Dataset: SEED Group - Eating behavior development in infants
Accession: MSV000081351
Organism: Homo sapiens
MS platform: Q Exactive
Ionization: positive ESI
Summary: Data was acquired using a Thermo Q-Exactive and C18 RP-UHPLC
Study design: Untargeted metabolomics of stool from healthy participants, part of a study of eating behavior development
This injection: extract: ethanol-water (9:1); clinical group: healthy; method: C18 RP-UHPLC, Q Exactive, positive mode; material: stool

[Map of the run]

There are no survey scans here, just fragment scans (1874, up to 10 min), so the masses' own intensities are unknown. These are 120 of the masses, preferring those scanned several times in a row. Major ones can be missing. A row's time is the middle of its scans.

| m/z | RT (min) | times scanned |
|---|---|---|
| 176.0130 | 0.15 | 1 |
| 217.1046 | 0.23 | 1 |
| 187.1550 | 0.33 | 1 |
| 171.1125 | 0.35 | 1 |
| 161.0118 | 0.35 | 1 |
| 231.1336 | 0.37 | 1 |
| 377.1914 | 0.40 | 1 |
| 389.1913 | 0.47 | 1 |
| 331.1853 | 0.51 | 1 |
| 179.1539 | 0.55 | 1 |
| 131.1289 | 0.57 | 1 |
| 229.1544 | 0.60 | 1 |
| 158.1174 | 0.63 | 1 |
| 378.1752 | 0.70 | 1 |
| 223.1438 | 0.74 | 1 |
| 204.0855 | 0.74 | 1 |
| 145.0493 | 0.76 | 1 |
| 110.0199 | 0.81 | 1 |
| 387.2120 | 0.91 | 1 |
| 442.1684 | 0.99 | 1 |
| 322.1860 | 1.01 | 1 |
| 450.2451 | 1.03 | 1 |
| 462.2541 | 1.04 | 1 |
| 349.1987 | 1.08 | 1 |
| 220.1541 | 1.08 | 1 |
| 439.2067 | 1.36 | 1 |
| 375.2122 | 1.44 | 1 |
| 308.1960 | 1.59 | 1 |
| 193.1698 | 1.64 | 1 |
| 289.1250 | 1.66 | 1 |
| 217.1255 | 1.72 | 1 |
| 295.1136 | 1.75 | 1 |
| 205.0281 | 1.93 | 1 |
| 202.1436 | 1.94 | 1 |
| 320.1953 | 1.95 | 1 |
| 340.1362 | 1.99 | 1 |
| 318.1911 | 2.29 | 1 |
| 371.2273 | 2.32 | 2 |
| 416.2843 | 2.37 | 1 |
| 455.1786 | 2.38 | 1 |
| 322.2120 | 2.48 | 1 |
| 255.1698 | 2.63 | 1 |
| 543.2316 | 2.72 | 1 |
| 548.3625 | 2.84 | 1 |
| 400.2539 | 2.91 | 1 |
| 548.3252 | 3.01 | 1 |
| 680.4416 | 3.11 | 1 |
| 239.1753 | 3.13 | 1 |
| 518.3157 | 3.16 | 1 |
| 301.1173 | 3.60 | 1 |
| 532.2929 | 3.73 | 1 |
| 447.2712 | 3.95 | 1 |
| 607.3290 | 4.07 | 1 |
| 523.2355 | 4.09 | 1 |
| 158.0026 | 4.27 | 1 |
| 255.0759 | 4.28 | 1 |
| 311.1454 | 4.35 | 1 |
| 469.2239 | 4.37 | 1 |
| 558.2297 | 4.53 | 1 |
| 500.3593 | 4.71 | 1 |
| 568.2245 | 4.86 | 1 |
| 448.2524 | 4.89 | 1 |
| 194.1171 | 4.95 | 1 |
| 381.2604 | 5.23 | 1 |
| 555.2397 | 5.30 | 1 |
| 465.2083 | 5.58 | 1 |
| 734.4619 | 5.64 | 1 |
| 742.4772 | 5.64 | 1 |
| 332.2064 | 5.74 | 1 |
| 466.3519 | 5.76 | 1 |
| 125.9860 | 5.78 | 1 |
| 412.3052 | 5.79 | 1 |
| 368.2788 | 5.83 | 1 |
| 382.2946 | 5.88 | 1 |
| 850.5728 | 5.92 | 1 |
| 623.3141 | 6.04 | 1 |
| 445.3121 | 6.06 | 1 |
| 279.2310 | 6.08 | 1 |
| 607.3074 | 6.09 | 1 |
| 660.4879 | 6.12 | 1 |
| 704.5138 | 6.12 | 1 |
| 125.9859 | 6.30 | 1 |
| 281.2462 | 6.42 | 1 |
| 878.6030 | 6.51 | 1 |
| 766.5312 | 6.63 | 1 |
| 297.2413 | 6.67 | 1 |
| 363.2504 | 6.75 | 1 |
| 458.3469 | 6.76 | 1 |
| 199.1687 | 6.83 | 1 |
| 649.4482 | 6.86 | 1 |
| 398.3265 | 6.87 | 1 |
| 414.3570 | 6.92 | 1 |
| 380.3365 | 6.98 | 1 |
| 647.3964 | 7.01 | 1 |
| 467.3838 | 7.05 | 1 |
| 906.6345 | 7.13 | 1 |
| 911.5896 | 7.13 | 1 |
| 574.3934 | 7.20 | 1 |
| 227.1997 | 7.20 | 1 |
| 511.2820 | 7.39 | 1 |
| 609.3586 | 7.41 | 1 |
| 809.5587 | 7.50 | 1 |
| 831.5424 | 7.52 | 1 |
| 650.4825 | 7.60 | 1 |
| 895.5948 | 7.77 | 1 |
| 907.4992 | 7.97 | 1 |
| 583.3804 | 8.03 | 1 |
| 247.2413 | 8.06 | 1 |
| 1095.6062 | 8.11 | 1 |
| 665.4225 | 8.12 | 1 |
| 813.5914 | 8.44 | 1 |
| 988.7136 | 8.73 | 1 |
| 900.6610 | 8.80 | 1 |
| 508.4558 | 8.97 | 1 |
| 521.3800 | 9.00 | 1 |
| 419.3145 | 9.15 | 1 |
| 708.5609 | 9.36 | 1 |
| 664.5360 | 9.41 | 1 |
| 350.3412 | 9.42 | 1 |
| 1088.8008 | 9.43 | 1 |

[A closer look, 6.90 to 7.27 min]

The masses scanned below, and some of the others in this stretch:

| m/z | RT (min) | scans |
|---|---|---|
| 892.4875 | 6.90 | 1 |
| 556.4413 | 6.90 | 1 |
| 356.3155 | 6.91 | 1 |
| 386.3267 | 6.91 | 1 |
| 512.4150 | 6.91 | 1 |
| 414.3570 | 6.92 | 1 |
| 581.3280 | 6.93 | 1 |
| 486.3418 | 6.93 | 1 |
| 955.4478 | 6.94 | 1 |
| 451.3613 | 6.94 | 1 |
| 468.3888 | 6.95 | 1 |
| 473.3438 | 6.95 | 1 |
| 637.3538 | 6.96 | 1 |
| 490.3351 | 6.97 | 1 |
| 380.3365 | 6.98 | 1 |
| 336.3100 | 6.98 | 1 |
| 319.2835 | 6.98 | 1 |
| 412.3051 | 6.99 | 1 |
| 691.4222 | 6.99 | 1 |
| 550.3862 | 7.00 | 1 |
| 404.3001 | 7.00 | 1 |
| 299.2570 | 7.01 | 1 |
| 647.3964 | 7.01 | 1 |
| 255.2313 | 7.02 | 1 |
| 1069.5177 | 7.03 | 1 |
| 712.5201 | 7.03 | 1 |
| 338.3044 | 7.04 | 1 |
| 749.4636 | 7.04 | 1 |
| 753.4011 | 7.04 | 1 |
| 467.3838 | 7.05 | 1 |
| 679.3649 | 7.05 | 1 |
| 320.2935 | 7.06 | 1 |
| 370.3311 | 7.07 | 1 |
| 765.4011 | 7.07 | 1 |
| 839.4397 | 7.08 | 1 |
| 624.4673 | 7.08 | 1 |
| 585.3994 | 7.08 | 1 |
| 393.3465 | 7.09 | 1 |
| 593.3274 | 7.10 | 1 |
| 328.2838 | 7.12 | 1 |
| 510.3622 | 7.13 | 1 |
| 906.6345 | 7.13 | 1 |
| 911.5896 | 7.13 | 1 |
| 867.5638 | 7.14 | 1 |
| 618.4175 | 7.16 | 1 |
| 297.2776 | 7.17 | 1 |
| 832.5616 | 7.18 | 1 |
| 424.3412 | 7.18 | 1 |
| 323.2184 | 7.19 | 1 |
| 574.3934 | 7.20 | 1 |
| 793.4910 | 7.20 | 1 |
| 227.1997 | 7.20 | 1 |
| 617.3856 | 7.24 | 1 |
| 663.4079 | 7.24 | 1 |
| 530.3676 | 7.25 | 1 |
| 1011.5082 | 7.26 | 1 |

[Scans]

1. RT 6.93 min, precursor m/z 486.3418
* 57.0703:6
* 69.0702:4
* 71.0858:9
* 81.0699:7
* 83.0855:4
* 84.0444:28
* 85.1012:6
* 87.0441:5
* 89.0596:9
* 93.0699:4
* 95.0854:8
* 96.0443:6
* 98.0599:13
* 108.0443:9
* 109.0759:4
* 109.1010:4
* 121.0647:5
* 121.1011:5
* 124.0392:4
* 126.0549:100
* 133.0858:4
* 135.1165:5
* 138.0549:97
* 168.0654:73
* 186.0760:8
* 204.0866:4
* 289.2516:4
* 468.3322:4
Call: Ion C26H48NO7+, likely [M+H]+ of C26H47NO7; structure open.
Assigned peaks:
  186.0760 C8H12NO4+
  168.0654 C8H10NO3+
  138.0549 C7H8NO2+
  135.1165 C10H15+
  126.0549 C6H8NO2+
  121.1011 C9H13+
  121.0647 C8H9O+
  109.1010 C8H13+
  108.0443 C6H6NO+
  98.0599 C5H8NO+
  96.0443 C5H6NO+
  95.0854 C7H11+
  93.0699 C7H9+
  87.0441 C4H7O2+
  85.1012 C6H13+
  84.0444 C4H6NO+
  81.0699 C6H9+
  71.0858 C5H11+
  57.0703 C4H9+

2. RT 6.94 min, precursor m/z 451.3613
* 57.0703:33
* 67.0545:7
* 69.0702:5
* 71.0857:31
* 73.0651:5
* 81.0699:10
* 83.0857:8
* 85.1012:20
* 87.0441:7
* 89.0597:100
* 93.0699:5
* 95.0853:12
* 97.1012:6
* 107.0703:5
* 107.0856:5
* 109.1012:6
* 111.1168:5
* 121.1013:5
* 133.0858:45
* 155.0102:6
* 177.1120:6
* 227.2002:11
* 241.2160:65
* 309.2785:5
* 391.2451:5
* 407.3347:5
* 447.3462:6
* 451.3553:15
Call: Ion C24H51O7+, likely [M+H]+ of C24H50O7; structure open. Class: Organooxygen compounds.
Assigned peaks:
  407.3347 C22H47O6+ loss of C2H4O
  241.2160 C15H29O2+
  227.2002 C14H27O2+
  121.1013 C9H13+
  111.1168 C8H15+
  109.1012 C8H13+
  107.0856 C8H11+
  107.0703 C4H11O3+
  97.1012 C7H13+
  95.0853 C7H11+
  93.0699 C7H9+
  87.0441 C4H7O2+
  85.1012 C6H13+
  83.0857 C6H11+
  81.0699 C6H9+
  73.0651 C4H9O+
  71.0857 C5H11+
  69.0702 C5H9+
  67.0545 C5H7+
  57.0703 C4H9+
Structure candidates for C24H50O7 [M+H]+, most likely first:
  0.26 Hexaethylene glycol monododecyl ether, CCCCCCCCCCCCOCCOCCOCCOCCOCCOCCO
  0.74 none of these

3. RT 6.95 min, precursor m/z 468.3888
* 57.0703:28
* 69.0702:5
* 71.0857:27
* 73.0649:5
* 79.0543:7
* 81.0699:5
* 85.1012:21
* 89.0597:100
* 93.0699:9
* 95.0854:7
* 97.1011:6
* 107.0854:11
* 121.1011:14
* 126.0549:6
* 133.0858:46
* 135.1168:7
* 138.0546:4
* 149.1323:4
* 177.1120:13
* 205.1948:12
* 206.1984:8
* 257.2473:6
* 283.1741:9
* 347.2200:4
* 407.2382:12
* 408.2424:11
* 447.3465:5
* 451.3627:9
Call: Elutes with scan 2, and the two masses fit one molecule, C24H50O7, as [M+H]+ there and [M+NH4]+ here. Tentatively Hexaethylene glycol monododecyl ether, CCCCCCCCCCCCOCCOCCOCCOCCOCCOCCO or a related isomer (C24H50O7, [M+NH4]+). Class: Organooxygen compounds.
Assigned peaks:
  451.3627 C24H51O7+ loss of NH3
  283.1741 C12H27O7+
  257.2473 C16H33O2+
  205.1948 C15H25+
  149.1323 C11H17+
  135.1168 C10H15+
  121.1011 C9H13+
  107.0854 C8H11+
  97.1011 C7H13+
  95.0854 C7H11+
  93.0699 C7H9+
  85.1012 C6H13+
  81.0699 C6H9+
  79.0543 C6H7+
  73.0649 C4H9O+
  71.0857 C5H11+
  69.0702 C5H9+
  57.0703 C4H9+

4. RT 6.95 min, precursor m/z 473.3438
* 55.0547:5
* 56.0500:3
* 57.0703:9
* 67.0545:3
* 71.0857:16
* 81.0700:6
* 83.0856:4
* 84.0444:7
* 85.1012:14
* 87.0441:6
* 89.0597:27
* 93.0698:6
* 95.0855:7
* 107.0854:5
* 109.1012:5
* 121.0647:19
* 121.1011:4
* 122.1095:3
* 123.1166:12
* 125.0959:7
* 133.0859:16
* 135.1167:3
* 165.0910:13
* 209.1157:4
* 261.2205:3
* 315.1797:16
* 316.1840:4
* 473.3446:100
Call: Elutes with scan 3, and together they fit one molecule, C24H50O7, as [M+NH4]+ there and [M+Na]+ here. So this ion is probably C24H50NaO7+.
Assigned peaks:
  473.3446 C24H50NaO7+ (precursor)
  165.0910 C10H13O2+
  135.1167 C10H15+
  125.0959 C8H13O+
  123.1166 C9H15+
  121.1011 C9H13+
  121.0647 C8H9O+
  109.1012 C8H13+
  107.0854 C8H11+
  95.0855 C7H11+
  93.0698 C7H9+
  87.0441 C4H7O2+
  85.1012 C6H13+
  83.0856 C6H11+
  81.0700 C6H9+
  71.0857 C5H11+
  67.0545 C5H7+
  57.0703 C4H9+
  55.0547 C4H7+

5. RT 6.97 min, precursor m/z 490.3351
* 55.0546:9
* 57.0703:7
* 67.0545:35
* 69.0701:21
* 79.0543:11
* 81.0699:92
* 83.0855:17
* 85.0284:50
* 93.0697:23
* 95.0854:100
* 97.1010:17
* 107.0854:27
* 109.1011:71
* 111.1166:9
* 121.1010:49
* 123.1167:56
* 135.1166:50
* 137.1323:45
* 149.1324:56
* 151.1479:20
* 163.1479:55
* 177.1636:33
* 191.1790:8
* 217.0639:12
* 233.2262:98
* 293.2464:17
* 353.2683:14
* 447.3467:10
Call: Ion C25H48NO8+, likely [M+NH4]+ of C25H44O8; structure open. Class: Carboxylic acids and derivatives.
Assigned peaks:
  353.2683 C21H37O4+
  293.2464 C19H33O2+
  233.2262 C17H29+
  191.1790 C14H23+
  177.1636 C13H21+
  163.1479 C12H19+
  151.1479 C11H19+
  149.1324 C11H17+
  137.1323 C10H17+
  135.1166 C10H15+
  123.1167 C9H15+
  121.1010 C9H13+
  111.1166 C8H15+
  109.1011 C8H13+
  107.0854 C8H11+
  97.1010 C7H13+
  95.0854 C7H11+
  93.0697 C7H9+
  85.0284 C4H5O2+
  83.0855 C6H11+
  81.0699 C6H9+
  79.0543 C6H7+
  69.0701 C5H9+
  67.0545 C5H7+
  57.0703 C4H9+
  55.0546 C4H7+

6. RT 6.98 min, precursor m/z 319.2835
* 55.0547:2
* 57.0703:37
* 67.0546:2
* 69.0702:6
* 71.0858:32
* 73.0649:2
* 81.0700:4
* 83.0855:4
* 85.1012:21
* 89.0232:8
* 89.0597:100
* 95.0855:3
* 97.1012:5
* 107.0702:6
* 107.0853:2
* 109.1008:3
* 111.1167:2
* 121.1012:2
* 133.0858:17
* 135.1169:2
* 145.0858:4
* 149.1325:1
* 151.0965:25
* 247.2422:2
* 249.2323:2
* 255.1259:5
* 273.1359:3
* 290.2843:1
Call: Triethylene Glycol Monododecyl Ether, C18H38O4, [M+H]+, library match (level 2). SMILES CCCCCCCCCCCCOCCOCCOCCO The spectrum does not place double bonds or branches.
Assigned peaks:
  151.0965 C6H15O4+
  107.0702 C4H11O3+
  97.1012 C7H13+
  85.1012 C6H13+
  73.0649 C4H9O+
  71.0858 C5H11+
  57.0703 C4H9+

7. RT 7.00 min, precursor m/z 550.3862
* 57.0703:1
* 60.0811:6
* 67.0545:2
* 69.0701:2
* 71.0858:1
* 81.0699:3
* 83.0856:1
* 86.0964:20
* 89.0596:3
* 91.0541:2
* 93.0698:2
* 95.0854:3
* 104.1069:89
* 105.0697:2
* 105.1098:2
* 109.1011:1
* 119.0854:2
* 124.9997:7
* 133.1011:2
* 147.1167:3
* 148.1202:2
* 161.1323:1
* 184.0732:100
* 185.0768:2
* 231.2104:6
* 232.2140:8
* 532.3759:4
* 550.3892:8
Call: Level 3: LPC 20:1 | C28H56NO7P | [M+H]+.
Assigned peaks:
  550.3892 C28H57NO7P+ (precursor)
  532.3759 C28H55NO6P+ loss of H2O
  231.2104 C17H27+
  184.0732 C5H15NO4P+
  124.9997 C2H6O4P+
  104.1069 C5H14NO+
  86.0964 C5H12N+
  60.0811 C3H10N+

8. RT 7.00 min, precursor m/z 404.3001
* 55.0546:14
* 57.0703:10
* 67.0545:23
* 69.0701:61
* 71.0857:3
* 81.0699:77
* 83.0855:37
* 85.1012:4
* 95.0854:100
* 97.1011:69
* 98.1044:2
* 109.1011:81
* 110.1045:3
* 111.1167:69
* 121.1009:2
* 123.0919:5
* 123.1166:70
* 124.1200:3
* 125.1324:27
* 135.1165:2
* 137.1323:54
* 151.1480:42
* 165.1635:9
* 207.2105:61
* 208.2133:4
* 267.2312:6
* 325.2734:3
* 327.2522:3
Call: Ion C21H42NO6+, likely [M+NH4]+ of C21H38O6; structure open.
Assigned peaks:
  267.2312 C17H31O2+
  207.2105 C15H27+
  165.1635 C12H21+
  151.1480 C11H19+
  137.1323 C10H17+
  125.1324 C9H17+
  123.1166 C9H15+
  111.1167 C8H15+
  109.1011 C8H13+
  97.1011 C7H13+
  95.0854 C7H11+
  85.1012 C6H13+
  83.0855 C6H11+
  81.0699 C6H9+
  69.0701 C5H9+
  67.0545 C5H7+
  57.0703 C4H9+
  55.0546 C4H7+

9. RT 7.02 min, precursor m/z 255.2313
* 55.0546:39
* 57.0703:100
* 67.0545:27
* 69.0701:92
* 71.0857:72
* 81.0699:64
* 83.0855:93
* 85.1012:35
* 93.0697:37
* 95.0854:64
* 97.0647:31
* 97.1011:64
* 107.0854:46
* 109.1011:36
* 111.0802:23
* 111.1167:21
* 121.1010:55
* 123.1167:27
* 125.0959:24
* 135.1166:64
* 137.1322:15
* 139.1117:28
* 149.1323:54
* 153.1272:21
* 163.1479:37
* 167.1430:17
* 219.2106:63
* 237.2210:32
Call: Composition C16H31O2+; not identified further. Class: Fatty Acyls.
Assigned peaks:
  237.2210 C16H29O+ loss of H2O
  219.2106 C16H27+ loss of 2 H2O
  167.1430 C11H19O+ loss of C5H12O
  153.1272 C10H17O+
  139.1117 C9H15O+
  137.1322 C10H17+
  135.1166 C10H15+
  125.0959 C8H13O+
  123.1167 C9H15+
  121.1010 C9H13+
  111.1167 C8H15+
  111.0802 C7H11O+
  109.1011 C8H13+
  107.0854 C8H11+
  97.1011 C7H13+
  97.0647 C6H9O+
  95.0854 C7H11+
  93.0697 C7H9+
  85.1012 C6H13+
  83.0855 C6H11+
  81.0699 C6H9+
  71.0857 C5H11+
  69.0701 C5H9+
  67.0545 C5H7+
  57.0703 C4H9+
  55.0546 C4H7+

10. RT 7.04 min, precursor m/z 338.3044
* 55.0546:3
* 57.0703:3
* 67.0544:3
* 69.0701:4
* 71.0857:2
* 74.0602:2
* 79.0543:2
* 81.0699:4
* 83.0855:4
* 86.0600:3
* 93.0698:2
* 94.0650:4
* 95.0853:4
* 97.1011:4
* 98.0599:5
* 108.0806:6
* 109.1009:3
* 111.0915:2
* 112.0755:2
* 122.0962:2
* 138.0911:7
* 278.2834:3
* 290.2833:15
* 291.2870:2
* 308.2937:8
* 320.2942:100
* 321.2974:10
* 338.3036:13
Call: Composition C21H40NO2+; not identified further.
Assigned peaks:
  338.3036 C21H40NO2+ (precursor)
  320.2942 C21H38NO+ loss of H2O
  308.2937 C20H38NO+ loss of CH2O
  290.2833 C20H36N+ loss of CH4O2
  138.0911 C8H12NO+
  108.0806 C7H10N+
  98.0599 C5H8NO+
  94.0650 C6H8N+
  81.0699 C6H9+
  69.0701 C5H9+

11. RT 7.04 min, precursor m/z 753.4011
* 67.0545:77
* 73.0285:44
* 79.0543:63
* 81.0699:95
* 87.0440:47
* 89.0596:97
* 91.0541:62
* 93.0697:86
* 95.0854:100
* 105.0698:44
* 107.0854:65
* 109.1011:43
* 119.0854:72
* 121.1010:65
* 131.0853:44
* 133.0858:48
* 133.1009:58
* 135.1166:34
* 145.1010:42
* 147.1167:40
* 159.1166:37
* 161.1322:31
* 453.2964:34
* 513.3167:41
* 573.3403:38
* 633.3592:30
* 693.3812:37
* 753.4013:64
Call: Best formula C39H60O14 as [M+H]+; not identified further.
Assigned peaks:
  753.4013 C39H61O14+ (precursor)
  693.3812 C37H57O12+ loss of C2H4O2
  633.3592 C35H53O10+
  573.3403 C33H49O8+
  161.1322 C12H17+
  159.1166 C12H15+
  147.1167 C11H15+
  145.1010 C11H13+
  135.1166 C10H15+
  131.0853 C10H11+
  121.1010 C9H13+
  119.0854 C9H11+
  109.1011 C8H13+
  107.0854 C8H11+
  105.0698 C8H9+
  95.0854 C7H11+
  93.0697 C7H9+
  91.0541 C7H7+
  89.0596 C4H9O2+
  87.0440 C4H7O2+
  81.0699 C6H9+
  79.0543 C6H7+
  73.0285 C3H5O2+
  67.0545 C5H7+

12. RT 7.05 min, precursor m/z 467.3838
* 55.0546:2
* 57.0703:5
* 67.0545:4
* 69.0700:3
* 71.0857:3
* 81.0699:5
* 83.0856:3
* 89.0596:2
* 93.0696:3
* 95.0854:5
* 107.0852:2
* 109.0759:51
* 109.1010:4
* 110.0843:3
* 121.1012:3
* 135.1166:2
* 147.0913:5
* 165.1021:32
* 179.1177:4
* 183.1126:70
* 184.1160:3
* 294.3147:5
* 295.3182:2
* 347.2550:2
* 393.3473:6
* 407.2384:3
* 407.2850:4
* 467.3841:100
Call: Candidate ion formulas, none certain: C27H51N2O4+, score 0.58. Top candidate: [M+H]+ of C27H50N2O4. Assuming C27H51N2O4+: assigned product ions: 393.3473 C24H45N2O2+, 294.3147 C20H40N+, 183.1126 C9H15N2O2+, 179.1177 C10H15N2O+, 165.1021 C9H13N2O+, 147.0913 C9H11N2+, 121.1012 C9H13+, 109.1010 C8H13+, 109.0759 C6H9N2+, 95.0854 C7H11+, 93.0696 C7H9+, 81.0699 C6H9+, 71.0857 C5H11+, 67.0545 C5H7+, 57.0703 C4H9+. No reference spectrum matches.

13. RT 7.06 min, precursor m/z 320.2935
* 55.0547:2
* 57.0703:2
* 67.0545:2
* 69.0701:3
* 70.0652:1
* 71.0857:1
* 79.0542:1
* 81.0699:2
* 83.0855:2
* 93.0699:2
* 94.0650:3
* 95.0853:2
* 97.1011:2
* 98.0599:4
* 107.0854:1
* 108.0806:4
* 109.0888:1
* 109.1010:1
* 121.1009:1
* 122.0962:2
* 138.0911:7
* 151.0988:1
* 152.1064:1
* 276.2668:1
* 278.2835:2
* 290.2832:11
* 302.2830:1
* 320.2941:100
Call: Composition C21H38NO+; not identified further.
Assigned peaks:
  320.2941 C21H38NO+ (precursor)
  302.2830 C21H36N+ loss of H2O
  290.2832 C20H36N+ loss of CH2O
  278.2835 C19H36N+ loss of C2H2O
  276.2668 C19H34N+ loss of C2H4O
  152.1064 C9H14NO+
  138.0911 C8H12NO+
  122.0962 C8H12N+
  121.1009 C9H13+
  109.1010 C8H13+
  108.0806 C7H10N+
  107.0854 C8H11+
  98.0599 C5H8NO+
  97.1011 C7H13+
  95.0853 C7H11+
  94.0650 C6H8N+
  93.0699 C7H9+
  83.0855 C6H11+
  81.0699 C6H9+
  79.0542 C6H7+
  71.0857 C5H11+
  70.0652 C4H8N+
  69.0701 C5H9+
  67.0545 C5H7+
  57.0703 C4H9+
  55.0547 C4H7+

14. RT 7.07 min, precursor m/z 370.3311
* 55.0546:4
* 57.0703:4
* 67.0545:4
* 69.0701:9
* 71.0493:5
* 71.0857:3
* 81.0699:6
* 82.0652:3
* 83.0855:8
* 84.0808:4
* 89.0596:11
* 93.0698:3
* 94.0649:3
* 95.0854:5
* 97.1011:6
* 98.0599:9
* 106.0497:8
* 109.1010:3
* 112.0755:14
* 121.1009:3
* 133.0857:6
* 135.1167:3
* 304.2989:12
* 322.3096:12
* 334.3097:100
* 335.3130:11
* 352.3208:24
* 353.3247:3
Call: Ion C22H44NO3+, likely [M+H]+ of C22H43NO3; structure open.
Assigned peaks:
  352.3208 C22H42NO2+ loss of H2O
  334.3097 C22H40NO+ loss of 2 H2O
  322.3096 C21H40NO+ loss of CH4O2
  304.2989 C21H38N+
  112.0755 C6H10NO+
  106.0497 C3H8NO3+
  98.0599 C5H8NO+
  97.1011 C7H13+
  95.0854 C7H11+
  84.0808 C5H10N+
  83.0855 C6H11+
  81.0699 C6H9+
  71.0493 C4H7O+
  69.0701 C5H9+
  57.0703 C4H9+
  55.0546 C4H7+

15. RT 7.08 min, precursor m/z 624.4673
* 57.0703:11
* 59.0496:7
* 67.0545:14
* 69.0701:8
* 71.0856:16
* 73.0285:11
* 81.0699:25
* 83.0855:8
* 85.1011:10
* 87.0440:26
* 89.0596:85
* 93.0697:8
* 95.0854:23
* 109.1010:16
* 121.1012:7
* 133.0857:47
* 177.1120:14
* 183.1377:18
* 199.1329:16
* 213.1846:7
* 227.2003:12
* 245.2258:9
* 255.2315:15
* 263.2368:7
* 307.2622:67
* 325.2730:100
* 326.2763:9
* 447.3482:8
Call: Ion C32H66NO10+, likely [M+NH4]+ of C32H62O10; structure open.
Assigned peaks:
  325.2730 C20H37O3+
  307.2622 C20H35O2+
  263.2368 C18H31O+
  255.2315 C16H31O2+
  245.2258 C18H29+
  227.2003 C14H27O2+
  213.1846 C13H25O2+
  199.1329 C11H19O3+
  183.1377 C11H19O2+
  177.1120 C8H17O4+
  121.1012 C9H13+
  109.1010 C8H13+
  95.0854 C7H11+
  93.0697 C7H9+
  89.0596 C4H9O2+
  87.0440 C4H7O2+
  85.1011 C6H13+
  83.0855 C6H11+
  81.0699 C6H9+
  73.0285 C3H5O2+
  71.0856 C5H11+
  69.0701 C5H9+
  67.0545 C5H7+
  59.0496 C3H7O+
  57.0703 C4H9+
Structure candidates for C32H62O10 [M+NH4]+, most likely first:
  0.10 CCCCCCC(O)CC=CCCCCCCCC(=O)OCCOCCOCCOCCOCCOCCOCCO (in silico)
  0.90 none of these

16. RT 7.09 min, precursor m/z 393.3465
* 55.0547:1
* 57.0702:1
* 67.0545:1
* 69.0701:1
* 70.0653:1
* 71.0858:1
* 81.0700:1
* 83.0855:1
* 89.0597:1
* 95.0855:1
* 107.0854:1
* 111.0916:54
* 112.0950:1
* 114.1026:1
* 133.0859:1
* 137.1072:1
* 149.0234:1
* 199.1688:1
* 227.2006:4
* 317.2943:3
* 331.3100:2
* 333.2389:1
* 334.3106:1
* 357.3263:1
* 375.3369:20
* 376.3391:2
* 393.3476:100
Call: Composition C24H45N2O2+; not identified further.
Assigned peaks:
  393.3476 C24H45N2O2+ (precursor)
  375.3369 C24H43N2O+ loss of H2O
  331.3100 C22H39N2+ loss of C2H6O2
  317.2943 C21H37N2+ loss of C3H8O2
  227.2006 C14H27O2+
  111.0916 C6H11N2+

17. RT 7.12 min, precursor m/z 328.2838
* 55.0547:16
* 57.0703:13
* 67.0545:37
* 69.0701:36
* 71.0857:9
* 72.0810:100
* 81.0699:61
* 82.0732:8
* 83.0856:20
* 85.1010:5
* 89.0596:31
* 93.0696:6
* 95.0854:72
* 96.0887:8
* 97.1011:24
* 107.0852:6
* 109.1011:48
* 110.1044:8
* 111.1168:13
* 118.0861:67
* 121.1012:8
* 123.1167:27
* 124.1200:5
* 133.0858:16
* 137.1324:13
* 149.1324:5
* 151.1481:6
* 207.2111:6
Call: Ion C19H38NO3+, likely [M+H]+ of C19H37NO3; structure open. Class: Carboxylic acids and derivatives.
Assigned peaks:
  207.2111 C15H27+
  151.1481 C11H19+
  149.1324 C11H17+
  137.1324 C10H17+
  123.1167 C9H15+
  121.1012 C9H13+
  118.0861 C5H12NO2+
  111.1168 C8H15+
  109.1011 C8H13+
  107.0852 C8H11+
  97.1011 C7H13+
  95.0854 C7H11+
  93.0696 C7H9+
  85.1010 C6H13+
  83.0856 C6H11+
  81.0699 C6H9+
  72.0810 C4H10N+
  71.0857 C5H11+
  69.0701 C5H9+
  67.0545 C5H7+
  57.0703 C4H9+
  55.0547 C4H7+

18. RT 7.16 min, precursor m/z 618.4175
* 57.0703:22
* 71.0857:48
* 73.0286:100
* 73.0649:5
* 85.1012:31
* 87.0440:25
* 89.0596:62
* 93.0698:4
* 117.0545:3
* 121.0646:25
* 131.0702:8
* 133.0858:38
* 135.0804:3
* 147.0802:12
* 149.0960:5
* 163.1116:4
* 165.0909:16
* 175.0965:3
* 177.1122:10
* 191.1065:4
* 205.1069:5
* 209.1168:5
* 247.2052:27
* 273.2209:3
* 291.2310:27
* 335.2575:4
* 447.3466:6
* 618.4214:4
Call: Level 3: related to the [M+NH4]+ ion of Nonoxynol-9, CCCCCCCCCc1ccc(OCCOCCOCCOCCOCCOCCOCCOCCOCCO)cc1, with -CH4 (-16.0313 Da). 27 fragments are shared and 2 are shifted. That gives C32H56O10 ([M+NH4]+). Treat the relationship as a lead only.
Assigned peaks:
  618.4214 C32H60NO10+ (precursor)
  335.2575 C21H35O3+
  291.2310 C19H31O2+
  273.2209 C19H29O+
  247.2052 C17H27O+
  209.1168 C12H17O3+
  205.1069 C9H17O5+
  191.1065 C12H15O2+
  177.1122 C8H17O4+
  175.0965 C8H15O4+
  165.0909 C10H13O2+
  163.1116 C11H15O+
  149.0960 C10H13O+
  147.0802 C10H11O+
  135.0804 C9H11O+
  131.0702 C6H11O3+
  121.0646 C8H9O+
  117.0545 C5H9O3+
  93.0698 C7H9+
  89.0596 C4H9O2+
  87.0440 C4H7O2+
  85.1012 C6H13+
  73.0286 C3H5O2+
  71.0857 C5H11+
  57.0703 C4H9+

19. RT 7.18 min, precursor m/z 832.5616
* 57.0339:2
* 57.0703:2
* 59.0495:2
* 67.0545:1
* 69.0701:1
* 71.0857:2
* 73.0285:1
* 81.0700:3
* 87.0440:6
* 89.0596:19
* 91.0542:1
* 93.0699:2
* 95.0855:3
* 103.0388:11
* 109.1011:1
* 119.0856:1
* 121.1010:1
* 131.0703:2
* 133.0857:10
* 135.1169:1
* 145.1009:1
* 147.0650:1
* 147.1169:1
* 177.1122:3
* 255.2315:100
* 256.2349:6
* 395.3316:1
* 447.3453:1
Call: Ion C40H82NO16+, likely [M+NH4]+ of C40H78O16; structure open. Class: Carboxylic acids and derivatives.
Assigned peaks:
  255.2315 C16H31O2+
  103.0388 C4H7O3+
  89.0596 C4H9O2+
  87.0440 C4H7O2+
Structure candidates for C40H78O16 [M+NH4]+, most likely first:
  0.20 CCCCCCCCCCCCCC(=O)OCCOCCOCCOCCOCCOCCOCCOCCOCCOCCOCCOCCOCC(=O)O (in silico)
  0.80 none of these

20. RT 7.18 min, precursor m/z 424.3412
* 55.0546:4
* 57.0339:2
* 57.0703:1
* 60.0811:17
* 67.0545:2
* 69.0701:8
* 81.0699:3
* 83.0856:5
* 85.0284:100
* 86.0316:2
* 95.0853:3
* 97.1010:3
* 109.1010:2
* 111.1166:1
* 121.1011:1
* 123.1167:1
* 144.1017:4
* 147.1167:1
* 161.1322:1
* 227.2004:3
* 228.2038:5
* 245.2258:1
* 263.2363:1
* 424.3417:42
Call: Composition C25H46NO4+; not identified further. Class: Fatty Acyls.
Assigned peaks:
  424.3417 C25H46NO4+ (precursor)
  85.0284 C4H5O2+
  83.0856 C6H11+
  69.0701 C5H9+
  60.0811 C3H10N+

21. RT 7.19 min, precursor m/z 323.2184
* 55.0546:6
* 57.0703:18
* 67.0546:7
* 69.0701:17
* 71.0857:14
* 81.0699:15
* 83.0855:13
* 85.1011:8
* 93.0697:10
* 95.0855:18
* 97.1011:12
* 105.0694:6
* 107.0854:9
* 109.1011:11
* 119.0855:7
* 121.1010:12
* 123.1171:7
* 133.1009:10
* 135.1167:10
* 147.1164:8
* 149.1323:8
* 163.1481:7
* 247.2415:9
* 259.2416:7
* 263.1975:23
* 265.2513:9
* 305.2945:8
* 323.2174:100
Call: Ion C17H32NaO4+, likely [M+Na]+ of C17H32O4; structure open.
Assigned peaks:
  323.2174 C17H32NaO4+ (precursor)
  263.1975 C15H28NaO2+ loss of C2H4O2
  163.1481 C12H19+
  149.1323 C11H17+
  147.1164 C11H15+
  135.1167 C10H15+
  123.1171 C9H15+
  121.1010 C9H13+
  119.0855 C9H11+
  109.1011 C8H13+
  107.0854 C8H11+
  105.0694 C8H9+
  97.1011 C7H13+
  95.0855 C7H11+
  93.0697 C7H9+
  85.1011 C6H13+
  83.0855 C6H11+
  81.0699 C6H9+
  71.0857 C5H11+
  69.0701 C5H9+
  67.0546 C5H7+
  57.0703 C4H9+
  55.0546 C4H7+

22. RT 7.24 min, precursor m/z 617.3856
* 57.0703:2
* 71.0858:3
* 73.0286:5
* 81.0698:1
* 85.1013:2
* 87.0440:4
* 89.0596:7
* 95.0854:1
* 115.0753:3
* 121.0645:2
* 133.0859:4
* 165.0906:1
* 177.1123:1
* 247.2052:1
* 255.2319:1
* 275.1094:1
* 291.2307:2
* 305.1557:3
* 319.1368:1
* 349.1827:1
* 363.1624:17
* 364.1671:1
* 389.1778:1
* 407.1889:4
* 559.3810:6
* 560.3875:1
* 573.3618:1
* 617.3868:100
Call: Ion C30H58NaO11+, likely [M+Na]+ of C30H58O11; structure open.
Assigned peaks:
  617.3868 C30H58NaO11+ (precursor)
  389.1778 C16H30NaO9+
  349.1827 C14H30NaO8+
  305.1557 C12H26NaO7+
  275.1094 C10H20NaO7+
  255.2319 C16H31O2+
  247.2052 C17H27O+
  177.1123 C8H17O4+
  165.0906 C10H13O2+
  121.0645 C8H9O+
  115.0753 C6H11O2+
  95.0854 C7H11+
  89.0596 C4H9O2+
  87.0440 C4H7O2+
  85.1013 C6H13+
  81.0698 C6H9+
  73.0286 C3H5O2+
  71.0858 C5H11+
  57.0703 C4H9+
Structure candidates for C30H58O11 [M+Na]+, most likely first:
  0.22 CCCCCCCCCCCCCC(=O)OCCOCCOCCOCCOCCOCCOCCOCC(=O)O (in silico)
  0.78 none of these

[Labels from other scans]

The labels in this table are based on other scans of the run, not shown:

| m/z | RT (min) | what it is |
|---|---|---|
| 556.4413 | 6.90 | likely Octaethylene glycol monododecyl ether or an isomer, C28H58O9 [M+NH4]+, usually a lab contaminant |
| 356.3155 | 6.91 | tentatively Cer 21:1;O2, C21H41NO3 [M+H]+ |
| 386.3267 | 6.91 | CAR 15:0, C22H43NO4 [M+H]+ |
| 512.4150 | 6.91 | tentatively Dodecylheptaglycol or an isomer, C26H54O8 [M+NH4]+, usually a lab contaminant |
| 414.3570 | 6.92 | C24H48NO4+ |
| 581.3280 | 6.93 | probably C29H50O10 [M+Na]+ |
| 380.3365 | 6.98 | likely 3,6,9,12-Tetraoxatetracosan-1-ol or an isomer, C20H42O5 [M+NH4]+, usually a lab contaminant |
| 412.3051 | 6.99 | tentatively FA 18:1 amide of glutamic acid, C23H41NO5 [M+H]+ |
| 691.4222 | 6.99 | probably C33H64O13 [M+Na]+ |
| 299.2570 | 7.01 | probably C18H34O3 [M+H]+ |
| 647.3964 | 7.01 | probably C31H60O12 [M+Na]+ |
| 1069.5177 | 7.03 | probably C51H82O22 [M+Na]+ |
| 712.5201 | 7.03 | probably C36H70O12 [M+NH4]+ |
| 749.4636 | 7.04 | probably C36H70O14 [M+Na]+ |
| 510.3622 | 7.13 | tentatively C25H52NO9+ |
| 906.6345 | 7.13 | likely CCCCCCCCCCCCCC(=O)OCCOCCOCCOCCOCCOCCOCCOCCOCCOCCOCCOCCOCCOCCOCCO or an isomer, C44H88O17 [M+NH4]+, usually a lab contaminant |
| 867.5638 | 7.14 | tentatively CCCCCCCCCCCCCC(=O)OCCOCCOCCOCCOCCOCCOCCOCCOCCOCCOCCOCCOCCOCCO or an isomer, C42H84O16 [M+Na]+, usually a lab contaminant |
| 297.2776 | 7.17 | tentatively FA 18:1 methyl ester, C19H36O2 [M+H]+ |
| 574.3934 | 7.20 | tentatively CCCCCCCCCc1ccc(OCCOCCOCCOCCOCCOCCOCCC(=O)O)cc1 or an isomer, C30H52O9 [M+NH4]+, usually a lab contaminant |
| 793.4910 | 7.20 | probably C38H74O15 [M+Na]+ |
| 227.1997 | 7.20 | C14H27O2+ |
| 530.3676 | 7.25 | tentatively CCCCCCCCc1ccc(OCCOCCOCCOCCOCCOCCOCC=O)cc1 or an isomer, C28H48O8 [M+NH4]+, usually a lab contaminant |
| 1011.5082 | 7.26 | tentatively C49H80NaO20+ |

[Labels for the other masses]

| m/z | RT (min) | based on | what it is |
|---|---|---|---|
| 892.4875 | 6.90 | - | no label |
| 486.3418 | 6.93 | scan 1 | probably C26H47NO7 [M+H]+ |
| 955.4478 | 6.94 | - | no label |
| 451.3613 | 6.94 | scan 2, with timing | probably [M+H]+ of the molecule that gives 468.3888 (tentatively Hexaethylene glycol monododecyl ether or an isomer), usually a lab contaminant |
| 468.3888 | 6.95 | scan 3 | tentatively Hexaethylene glycol monododecyl ether or an isomer, C24H50O7 [M+NH4]+, usually a lab contaminant |
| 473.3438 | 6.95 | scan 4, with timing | probably [M+Na]+ of the molecule that gives 468.3888 (tentatively Hexaethylene glycol monododecyl ether or an isomer), usually a lab contaminant |
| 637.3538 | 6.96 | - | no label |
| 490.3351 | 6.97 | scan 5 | probably C25H44O8 [M+NH4]+ |
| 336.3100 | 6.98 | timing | probably [M+NH4]+ of the molecule that gives 319.2835 (putatively Triethylene Glycol Monododecyl Ether or an isomer), usually a lab contaminant |
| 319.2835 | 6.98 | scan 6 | putatively Triethylene Glycol Monododecyl Ether or an isomer, C18H38O4 [M+H]+, usually a lab contaminant |
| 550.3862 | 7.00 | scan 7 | LPC 20:1, C28H56NO7P [M+H]+ |
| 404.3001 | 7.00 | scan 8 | probably C21H38O6 [M+NH4]+ |
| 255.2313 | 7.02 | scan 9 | C16H31O2+ |
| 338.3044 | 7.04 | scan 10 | C21H40NO2+ |
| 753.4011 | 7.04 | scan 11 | probably C39H60O14 [M+H]+ |
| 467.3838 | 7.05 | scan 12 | no label |
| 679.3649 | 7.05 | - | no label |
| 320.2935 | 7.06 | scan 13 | C21H38NO+ |
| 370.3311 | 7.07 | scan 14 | probably C22H43NO3 [M+H]+ |
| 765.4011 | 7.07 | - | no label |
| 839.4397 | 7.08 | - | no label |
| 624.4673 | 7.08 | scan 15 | probably C32H62O10 [M+NH4]+ |
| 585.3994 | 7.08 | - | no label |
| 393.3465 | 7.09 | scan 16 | C24H45N2O2+ |
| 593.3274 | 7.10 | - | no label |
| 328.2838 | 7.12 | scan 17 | probably C19H37NO3 [M+H]+ |
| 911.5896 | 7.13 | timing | probably [M+Na]+ of the molecule that gives 906.6345 (C44H88O17), usually a lab contaminant |
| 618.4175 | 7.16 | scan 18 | probably C32H56O10 [M+NH4]+ |
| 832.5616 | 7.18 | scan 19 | probably C40H78O16 [M+NH4]+ |
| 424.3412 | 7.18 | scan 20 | C25H46NO4+ |
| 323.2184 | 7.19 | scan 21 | probably C17H32O4 [M+Na]+ |
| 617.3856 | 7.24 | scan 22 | probably C30H58O11 [M+Na]+ |
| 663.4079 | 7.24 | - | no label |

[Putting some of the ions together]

- At 6.95 min, 3 masses probably come from one molecule, tentatively Hexaethylene glycol monododecyl ether or an isomer (C24H50O7), usually a lab contaminant: 468.3888 [M+NH4]+, 451.3613 [M+H]+ and 473.3438 [M+Na]+.
- At 6.98 min, 2 masses probably come from one molecule, putatively Triethylene Glycol Monododecyl Ether or an isomer (C18H38O4), usually a lab contaminant: 319.2835 [M+H]+ and 336.3100 [M+NH4]+.
- At 7.13 min, 2 masses probably come from one molecule, likely CCCCCCCCCCCCCC(=O)OCCOCCOCCOCCOCCOCCOCCOCCOCCOCCOCCOCCOCCOCCOCCO or an isomer (C44H88O17), usually a lab contaminant: 906.6345 [M+NH4]+ and 911.5896 [M+Na]+.